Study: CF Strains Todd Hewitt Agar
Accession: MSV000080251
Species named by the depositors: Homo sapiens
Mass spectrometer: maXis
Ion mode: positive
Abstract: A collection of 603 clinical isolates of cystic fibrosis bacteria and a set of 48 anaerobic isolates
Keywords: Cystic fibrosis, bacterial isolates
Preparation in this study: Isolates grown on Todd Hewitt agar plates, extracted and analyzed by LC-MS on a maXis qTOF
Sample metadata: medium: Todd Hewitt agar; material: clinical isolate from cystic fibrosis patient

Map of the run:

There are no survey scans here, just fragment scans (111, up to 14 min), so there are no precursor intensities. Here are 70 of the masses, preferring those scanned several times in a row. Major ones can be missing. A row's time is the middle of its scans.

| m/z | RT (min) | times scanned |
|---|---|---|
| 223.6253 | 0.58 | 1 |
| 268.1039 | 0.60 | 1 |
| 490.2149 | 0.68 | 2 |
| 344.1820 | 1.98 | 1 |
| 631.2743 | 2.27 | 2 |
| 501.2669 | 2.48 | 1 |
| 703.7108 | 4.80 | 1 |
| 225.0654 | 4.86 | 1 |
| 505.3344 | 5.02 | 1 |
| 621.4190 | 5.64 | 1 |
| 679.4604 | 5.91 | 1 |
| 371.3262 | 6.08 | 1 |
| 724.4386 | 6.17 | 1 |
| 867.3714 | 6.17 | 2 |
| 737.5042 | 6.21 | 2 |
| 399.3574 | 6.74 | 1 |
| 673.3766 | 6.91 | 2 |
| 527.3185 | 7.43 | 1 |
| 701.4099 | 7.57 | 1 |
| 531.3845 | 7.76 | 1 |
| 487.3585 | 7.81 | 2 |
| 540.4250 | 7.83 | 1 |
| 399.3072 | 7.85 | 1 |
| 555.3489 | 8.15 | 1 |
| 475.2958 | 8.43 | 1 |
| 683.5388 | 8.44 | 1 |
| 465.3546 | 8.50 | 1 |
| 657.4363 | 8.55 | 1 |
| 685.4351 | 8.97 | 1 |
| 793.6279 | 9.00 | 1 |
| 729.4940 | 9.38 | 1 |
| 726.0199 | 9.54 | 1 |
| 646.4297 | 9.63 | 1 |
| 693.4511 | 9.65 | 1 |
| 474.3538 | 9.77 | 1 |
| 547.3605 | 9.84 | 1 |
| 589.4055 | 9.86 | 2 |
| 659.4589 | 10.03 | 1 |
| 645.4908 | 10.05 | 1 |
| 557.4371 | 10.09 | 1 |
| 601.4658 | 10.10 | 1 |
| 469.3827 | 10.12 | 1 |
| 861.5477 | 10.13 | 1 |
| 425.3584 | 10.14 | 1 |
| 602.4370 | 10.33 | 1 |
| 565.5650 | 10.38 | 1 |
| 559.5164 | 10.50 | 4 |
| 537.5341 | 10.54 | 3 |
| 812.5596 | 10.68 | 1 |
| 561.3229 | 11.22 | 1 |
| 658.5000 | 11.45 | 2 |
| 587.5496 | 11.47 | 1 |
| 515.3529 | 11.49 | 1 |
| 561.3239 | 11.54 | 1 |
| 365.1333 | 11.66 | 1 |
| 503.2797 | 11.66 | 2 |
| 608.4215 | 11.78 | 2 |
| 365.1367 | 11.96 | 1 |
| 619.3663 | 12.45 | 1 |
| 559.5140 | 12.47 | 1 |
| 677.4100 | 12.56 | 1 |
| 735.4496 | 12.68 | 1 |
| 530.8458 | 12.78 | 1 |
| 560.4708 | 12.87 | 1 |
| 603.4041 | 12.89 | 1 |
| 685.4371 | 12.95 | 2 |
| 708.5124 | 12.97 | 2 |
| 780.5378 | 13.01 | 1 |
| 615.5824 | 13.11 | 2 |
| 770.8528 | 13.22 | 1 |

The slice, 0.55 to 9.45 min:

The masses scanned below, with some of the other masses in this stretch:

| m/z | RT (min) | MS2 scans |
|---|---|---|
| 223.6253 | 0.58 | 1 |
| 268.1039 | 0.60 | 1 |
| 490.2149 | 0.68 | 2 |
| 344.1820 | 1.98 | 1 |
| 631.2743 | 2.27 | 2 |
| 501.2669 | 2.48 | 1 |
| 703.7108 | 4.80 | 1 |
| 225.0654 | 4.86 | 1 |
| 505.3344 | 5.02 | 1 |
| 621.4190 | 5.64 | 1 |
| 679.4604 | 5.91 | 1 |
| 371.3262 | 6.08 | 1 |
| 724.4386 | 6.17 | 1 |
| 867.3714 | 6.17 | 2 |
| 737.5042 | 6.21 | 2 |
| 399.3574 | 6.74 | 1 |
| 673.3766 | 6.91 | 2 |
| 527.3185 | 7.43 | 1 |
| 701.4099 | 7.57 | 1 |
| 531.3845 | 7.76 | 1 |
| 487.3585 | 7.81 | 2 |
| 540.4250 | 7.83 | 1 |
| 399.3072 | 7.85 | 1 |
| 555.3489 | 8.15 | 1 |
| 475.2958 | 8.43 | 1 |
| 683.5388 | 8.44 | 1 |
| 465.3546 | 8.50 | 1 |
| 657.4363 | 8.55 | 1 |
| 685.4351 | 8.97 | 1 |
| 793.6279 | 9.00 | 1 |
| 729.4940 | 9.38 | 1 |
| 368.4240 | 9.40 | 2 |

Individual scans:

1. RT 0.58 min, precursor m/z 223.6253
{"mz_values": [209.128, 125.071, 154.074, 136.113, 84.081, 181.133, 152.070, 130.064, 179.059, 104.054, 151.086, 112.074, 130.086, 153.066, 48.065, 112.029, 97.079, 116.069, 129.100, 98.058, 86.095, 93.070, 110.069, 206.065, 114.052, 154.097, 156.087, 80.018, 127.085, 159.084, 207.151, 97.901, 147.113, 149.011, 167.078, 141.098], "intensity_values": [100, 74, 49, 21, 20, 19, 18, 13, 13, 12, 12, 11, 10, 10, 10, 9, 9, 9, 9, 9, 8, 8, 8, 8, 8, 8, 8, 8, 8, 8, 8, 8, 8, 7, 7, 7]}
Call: No confident match or formula.

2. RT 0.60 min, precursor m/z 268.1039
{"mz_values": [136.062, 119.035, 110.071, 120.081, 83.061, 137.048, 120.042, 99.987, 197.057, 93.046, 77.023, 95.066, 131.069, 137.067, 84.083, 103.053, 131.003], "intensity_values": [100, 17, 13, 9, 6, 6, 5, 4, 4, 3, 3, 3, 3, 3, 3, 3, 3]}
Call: Likely Adenosine, Nc1ncnc2c1ncn2C1OC(CO)C(O)C1O (C10H13N5O4, [M+H]+). Confidence 0.80. Class: Purine nucleosides.
Peak formulas, by exact mass:
83.061 C4H7N2+
110.071 C5H8N3+
120.081 C8H10N+
136.062 C5H6N5+ protonated adenine
Ranked candidates for C10H13N5O4 [M+H]+:
Adenosine, Nc1ncnc2c1ncn2C1OC(CO)C(O)C1O, p=80%
other, p=20%

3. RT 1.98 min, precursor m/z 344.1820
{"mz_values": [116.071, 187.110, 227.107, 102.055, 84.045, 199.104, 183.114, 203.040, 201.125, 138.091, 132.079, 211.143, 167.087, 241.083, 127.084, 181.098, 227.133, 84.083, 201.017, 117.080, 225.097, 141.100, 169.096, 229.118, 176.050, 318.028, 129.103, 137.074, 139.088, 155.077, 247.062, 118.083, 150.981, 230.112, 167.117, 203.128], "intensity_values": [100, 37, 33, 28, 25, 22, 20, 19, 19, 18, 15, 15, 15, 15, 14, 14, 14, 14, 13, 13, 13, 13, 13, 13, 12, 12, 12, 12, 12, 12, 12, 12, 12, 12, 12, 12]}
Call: Tentative composition C15H26N3O6+. The call may need more than this one scan. Confidence 0.59.
Peak formulas, by exact mass:
84.045 C4H6NO+
102.055 C4H8NO2+
116.071 C5H10NO2+
132.079 C9H10N+
138.091 C8H12NO+
167.117 C9H15N2O+
169.096 C8H13N2O2+
203.128 C10H19O4+
211.143 C11H19N2O2+
229.118 C10H17N2O4+
230.112 C9H16N3O4+
Ranked candidates for C15H25N3O6 [M+H]+:
Val-Glu-Pro, CC(C)C(N)C(=O)NC(CCC(=O)O)C(=O)N1CCCC1C(=O)O, p=34%
Glu-Val-Pro, CC(C)C(NC(=O)C(N)CCC(=O)O)C(=O)N1CCCC1C(=O)O, p=4%
other, p=62%

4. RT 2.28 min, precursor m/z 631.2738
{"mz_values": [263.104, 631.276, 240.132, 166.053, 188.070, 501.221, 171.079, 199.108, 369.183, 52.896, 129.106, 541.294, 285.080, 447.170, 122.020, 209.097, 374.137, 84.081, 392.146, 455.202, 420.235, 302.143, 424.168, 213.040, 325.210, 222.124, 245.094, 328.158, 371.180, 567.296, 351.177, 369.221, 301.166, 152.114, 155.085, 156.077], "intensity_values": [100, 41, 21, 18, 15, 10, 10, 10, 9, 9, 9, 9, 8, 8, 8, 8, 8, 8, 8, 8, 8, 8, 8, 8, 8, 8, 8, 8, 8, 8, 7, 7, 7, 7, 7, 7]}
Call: Tentative composition C26H43N6O10S+. This scan alone may not settle the call. Confidence 0.70.
Peak formulas, by exact mass:
84.081 C5H10N+
155.085 C12H11+
156.077 C6H10N3O2+
166.053 C5H12NO3S+
171.079 C12H11O+
188.070 C11H10NO2+
199.108 C9H15N2O3+
209.097 C15H13O+
240.132 C11H18N3O3+
541.294 C24H41N6O8+ loss of C2H2O2S
631.276 precursor
Ranked candidates for C26H42N6O10S [M+H]+:
CS(=O)CCC(NC(=O)C1CCCN1C(=O)C(CCC(=O)O)NC(=O)C(CCCCN)NC(=O)C1CCC(=O)N1)C(=O)O (in silico), p=14%
other, p=86%

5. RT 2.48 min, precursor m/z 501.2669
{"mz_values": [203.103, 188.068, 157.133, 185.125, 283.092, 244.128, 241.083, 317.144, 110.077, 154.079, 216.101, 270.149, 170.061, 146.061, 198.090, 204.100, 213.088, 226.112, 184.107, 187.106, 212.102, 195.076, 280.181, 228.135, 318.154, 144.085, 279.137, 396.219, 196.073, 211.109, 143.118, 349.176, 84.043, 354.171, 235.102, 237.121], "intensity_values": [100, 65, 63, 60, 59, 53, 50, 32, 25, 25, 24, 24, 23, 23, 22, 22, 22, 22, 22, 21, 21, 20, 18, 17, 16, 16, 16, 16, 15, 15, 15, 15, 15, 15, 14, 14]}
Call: Low-mass fragments fit 143.118 C7H15N2O+.

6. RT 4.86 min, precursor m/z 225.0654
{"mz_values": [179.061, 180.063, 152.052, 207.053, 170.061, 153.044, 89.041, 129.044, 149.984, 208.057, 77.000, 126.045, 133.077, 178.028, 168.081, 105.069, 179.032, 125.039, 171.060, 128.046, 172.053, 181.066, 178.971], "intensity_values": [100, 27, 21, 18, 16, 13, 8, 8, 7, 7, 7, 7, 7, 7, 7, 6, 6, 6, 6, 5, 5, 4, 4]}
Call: [M+H]+ of C13H8N2O2; best candidate, uncertain: phenazine-1-carboxylic acid, O=C(O)c1cccc2nc3ccccc3nc12. This scan alone may not settle the call. Confidence 0.57.
Peak formulas, by exact mass:
129.044 C8H5N2+ loss of C5H4O2
179.061 C12H7N2+ loss of CH2O2
207.053 C13H7N2O+ loss of H2O
Ranked candidates for C13H8N2O2 [M+H]+:
phenazine-1-carboxylic acid, O=C(O)c1cccc2nc3ccccc3nc12, p=57%
other, p=43%

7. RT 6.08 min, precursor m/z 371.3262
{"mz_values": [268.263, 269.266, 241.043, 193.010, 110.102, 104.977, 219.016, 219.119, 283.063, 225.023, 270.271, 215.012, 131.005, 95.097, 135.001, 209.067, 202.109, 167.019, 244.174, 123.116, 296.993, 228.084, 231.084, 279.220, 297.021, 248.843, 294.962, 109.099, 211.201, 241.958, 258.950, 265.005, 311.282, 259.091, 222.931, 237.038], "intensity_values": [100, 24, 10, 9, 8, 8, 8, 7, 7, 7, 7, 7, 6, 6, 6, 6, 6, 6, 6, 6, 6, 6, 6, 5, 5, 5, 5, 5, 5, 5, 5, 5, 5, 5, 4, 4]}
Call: Tentative composition C21H43N2O3+. Confidence 0.57.
Peak formulas, by exact mass:
123.116 C9H15+
268.263 C17H34NO+

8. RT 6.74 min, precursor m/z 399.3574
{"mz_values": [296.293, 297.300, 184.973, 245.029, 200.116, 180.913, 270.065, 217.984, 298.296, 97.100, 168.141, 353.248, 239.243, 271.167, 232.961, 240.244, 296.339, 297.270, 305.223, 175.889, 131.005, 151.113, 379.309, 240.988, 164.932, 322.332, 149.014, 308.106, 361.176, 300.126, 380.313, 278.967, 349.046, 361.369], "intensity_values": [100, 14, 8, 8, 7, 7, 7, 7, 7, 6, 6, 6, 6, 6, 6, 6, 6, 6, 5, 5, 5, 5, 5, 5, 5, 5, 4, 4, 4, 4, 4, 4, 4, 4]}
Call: Likely formula C23H46N2O3 ([M+H]+, ion C23H47N2O3+). Confidence 0.89. Class: Carboxylic acids and derivatives.
Peak formulas, by exact mass:
97.100 C7H13+
296.293 C19H38NO+
Ranked candidates for C23H46N2O3 [M+H]+:
pendecamaine, CCCCCCCCCCCCCCCC(=O)NCCC[N+](C)(C)CC(=O)[O-], p=47%
other, p=53%

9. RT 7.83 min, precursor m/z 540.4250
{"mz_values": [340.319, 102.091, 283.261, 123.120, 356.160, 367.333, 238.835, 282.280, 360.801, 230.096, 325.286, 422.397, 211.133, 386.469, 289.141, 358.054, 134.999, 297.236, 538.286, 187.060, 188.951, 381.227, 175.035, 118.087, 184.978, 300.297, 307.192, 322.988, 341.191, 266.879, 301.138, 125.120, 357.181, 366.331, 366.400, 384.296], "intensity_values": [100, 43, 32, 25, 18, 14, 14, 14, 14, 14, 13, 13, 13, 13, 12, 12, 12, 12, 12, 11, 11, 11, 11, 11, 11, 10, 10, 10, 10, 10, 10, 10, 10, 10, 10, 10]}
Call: Tentative composition C31H58NO6+.

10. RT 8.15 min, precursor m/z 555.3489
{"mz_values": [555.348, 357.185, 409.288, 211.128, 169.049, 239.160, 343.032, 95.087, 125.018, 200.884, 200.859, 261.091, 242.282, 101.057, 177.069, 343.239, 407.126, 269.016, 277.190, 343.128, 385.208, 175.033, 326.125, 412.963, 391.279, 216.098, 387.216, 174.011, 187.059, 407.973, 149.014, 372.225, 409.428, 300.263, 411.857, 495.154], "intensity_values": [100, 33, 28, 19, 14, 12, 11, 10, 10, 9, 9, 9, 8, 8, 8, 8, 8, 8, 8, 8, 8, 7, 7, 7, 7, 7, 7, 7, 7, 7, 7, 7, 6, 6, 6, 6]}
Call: Tentative composition C28H52NaO9+. This scan alone may not settle the call.

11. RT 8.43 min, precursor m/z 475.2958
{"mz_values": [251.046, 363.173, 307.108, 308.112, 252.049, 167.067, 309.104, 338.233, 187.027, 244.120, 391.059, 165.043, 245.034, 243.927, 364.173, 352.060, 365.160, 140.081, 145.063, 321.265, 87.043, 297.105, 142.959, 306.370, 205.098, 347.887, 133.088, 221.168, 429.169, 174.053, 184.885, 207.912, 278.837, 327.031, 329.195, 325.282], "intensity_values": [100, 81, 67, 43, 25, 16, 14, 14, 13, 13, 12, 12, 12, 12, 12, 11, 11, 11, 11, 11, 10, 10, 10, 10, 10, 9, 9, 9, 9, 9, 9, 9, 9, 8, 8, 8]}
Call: Tentative composition C28H44O4P+. Confidence 0.61. Class: Organic phosphoric acids and derivatives.
Peak formulas, by exact mass:
205.098 C9H18O3P+
245.034 C13H10O3P+
251.046 C12H12O4P+
307.108 C16H20O4P+
363.173 C20H28O4P+
Ranked candidates for C28H43O4P [M+H]+:
CC(C)(C)CC(C)(C)c1ccc(OP(=O)(O)Oc2ccc(C(C)(C)CC(C)(C)C)cc2)cc1, p=19%
bis(4-octylphenyl) hydrogen phosphate, CCCCCCCCc1ccc(OP(=O)(O)Oc2ccc(CCCCCCCC)cc2)cc1, p=6%
bis(4-tert-butylphenyl) 2-ethylhexyl phosphate, CCCCC(CC)COP(=O)(Oc1ccc(C(C)(C)C)cc1)Oc1ccc(C(C)(C)C)cc1, p=5%
other, p=70%

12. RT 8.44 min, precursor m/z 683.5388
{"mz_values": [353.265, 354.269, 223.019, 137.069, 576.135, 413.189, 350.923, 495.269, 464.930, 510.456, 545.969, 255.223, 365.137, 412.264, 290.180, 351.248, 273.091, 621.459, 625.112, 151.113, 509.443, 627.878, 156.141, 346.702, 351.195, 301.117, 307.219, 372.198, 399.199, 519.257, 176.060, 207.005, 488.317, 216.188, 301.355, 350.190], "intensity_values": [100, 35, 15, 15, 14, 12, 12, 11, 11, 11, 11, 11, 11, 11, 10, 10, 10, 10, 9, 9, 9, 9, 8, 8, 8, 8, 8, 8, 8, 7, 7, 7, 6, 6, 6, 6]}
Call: Ion formula C38H76NaO8+; adduct and structure open. This scan alone may not settle the call. Much of the strong signal is not assigned to this ion.

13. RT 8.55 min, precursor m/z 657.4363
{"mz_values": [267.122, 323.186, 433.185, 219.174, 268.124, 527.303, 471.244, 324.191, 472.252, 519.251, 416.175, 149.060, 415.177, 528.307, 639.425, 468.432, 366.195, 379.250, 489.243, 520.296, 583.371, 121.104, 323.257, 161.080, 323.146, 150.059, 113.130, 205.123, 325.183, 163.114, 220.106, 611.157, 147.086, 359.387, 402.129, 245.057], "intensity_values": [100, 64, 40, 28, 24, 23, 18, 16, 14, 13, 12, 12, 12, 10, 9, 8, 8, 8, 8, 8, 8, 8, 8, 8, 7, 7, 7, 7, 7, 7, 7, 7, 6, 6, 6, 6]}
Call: [M+H]+ of C39H60O8; best candidate, uncertain: CC(C)(C)c1cc(CCC(=O)OCC(CO)(CO)COC(=O)CCc2cc(C(C)(C)C)c(O)c(C(C)(C)C)c2)cc(C(C)(C)C)c1O. Confidence 0.60. Class: Benzene and substituted derivatives.
Peak formulas, by exact mass:
149.060 C9H9O2+
161.080 C7H13O4+
205.123 C13H17O2+
219.174 C15H23O+
267.122 C14H19O5+
323.146 C17H23O6+
323.186 C18H27O5+
323.257 C20H35O3+
325.183 C14H29O8+
379.250 C22H35O5+
415.177 C23H27O7+
433.185 C23H29O8+
489.243 C27H37O8+
527.303 C31H43O7+
639.425 C39H59O7+ loss of H2O
Ranked candidates for C39H60O8 [M+H]+:
CC(C)(C)c1cc(CCC(=O)OCC(CO)(CO)COC(=O)CCc2cc(C(C)(C)C)c(O)c(C(C)(C)C)c2)cc(C(C)(C)C)c1O, p=60%
CC(C)(C)c1cc(CCC(=O)OCC(C)(COC(=O)CCc2cc(C(C)(C)C)c(O)c(C(C)(C)C)c2)C(O)O)cc(C(C)(C)C)c1O, p=7%
other, p=33%

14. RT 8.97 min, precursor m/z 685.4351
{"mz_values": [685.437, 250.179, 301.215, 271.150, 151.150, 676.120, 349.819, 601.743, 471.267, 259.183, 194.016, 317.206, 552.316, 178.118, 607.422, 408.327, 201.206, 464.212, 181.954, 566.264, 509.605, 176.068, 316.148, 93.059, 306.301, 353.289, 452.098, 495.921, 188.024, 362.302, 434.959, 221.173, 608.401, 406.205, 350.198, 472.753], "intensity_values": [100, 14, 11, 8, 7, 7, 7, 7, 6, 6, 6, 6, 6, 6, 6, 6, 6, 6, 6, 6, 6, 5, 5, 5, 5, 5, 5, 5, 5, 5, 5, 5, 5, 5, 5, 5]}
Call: Ion formula C42H63NaO4P+; adduct and structure open. This ion alone may not settle the call.

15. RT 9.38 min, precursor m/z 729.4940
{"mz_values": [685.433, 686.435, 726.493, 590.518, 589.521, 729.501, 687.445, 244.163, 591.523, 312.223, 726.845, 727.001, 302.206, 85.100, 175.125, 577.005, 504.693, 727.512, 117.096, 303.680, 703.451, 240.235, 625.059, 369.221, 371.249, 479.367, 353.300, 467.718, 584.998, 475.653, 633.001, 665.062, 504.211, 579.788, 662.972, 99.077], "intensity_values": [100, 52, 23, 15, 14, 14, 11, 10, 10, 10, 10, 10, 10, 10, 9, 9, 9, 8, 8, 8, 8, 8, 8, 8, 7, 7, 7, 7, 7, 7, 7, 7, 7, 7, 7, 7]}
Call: Mass differences fit C3H6 to 687.445. Low-mass fragments fit 85.100 C6H13+.

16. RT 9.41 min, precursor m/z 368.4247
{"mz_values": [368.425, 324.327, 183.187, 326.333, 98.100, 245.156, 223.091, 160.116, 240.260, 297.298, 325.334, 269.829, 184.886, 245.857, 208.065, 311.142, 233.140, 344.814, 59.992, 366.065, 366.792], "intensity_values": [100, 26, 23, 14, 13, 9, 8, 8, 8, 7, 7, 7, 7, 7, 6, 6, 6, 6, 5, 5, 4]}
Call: Tentative composition C25H54N+. This scan alone may not settle the call.

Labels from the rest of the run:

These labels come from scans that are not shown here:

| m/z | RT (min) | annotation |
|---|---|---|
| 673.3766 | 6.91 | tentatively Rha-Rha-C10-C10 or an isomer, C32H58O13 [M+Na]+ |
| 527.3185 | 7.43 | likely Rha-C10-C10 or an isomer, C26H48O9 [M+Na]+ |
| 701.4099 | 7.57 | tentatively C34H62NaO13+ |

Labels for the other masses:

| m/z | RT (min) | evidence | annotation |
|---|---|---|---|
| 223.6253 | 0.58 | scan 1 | unknown |
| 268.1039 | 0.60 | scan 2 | likely Adenosine, C10H13N5O4 [M+H]+ |
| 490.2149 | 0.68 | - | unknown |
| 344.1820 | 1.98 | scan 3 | tentatively C15H26N3O6+ |
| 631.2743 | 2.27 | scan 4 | tentatively C26H43N6O10S+ |
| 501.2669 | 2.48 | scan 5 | unknown |
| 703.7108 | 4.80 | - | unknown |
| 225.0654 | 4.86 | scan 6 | tentatively phenazine-1-carboxylic acid, C13H8N2O2 [M+H]+ |
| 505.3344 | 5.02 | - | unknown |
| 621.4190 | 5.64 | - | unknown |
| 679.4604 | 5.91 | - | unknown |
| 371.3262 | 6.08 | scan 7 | tentatively C21H43N2O3+ |
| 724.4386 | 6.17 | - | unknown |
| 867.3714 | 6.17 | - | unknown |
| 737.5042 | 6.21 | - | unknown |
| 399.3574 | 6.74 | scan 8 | probably C23H46N2O3 [M+H]+ |
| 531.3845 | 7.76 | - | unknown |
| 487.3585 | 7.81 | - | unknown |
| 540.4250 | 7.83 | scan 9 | tentatively C31H58NO6+ |
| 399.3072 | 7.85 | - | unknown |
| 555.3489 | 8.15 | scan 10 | tentatively C28H52NaO9+ |
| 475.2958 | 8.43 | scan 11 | tentatively C28H44O4P+ |
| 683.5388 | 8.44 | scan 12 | probably C38H76NaO8+ (the spectrum may be mixed) |
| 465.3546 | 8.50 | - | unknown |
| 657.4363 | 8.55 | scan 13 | tentatively CC(C)(C)c1cc(CCC(=O)OCC(CO)(CO)COC(=O)CCc2cc(C(C)(C)C)c(O)c(C(C)(C)C)c2)cc(C(C)(C)C)c1O, C39H60O8 [M+H]+, usually a lab contaminant |
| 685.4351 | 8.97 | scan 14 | probably C42H63NaO4P+ |
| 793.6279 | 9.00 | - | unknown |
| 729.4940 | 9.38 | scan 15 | unknown |
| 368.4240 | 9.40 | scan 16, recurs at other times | tentatively C25H54N+ (perhaps background, or a peak's tail) |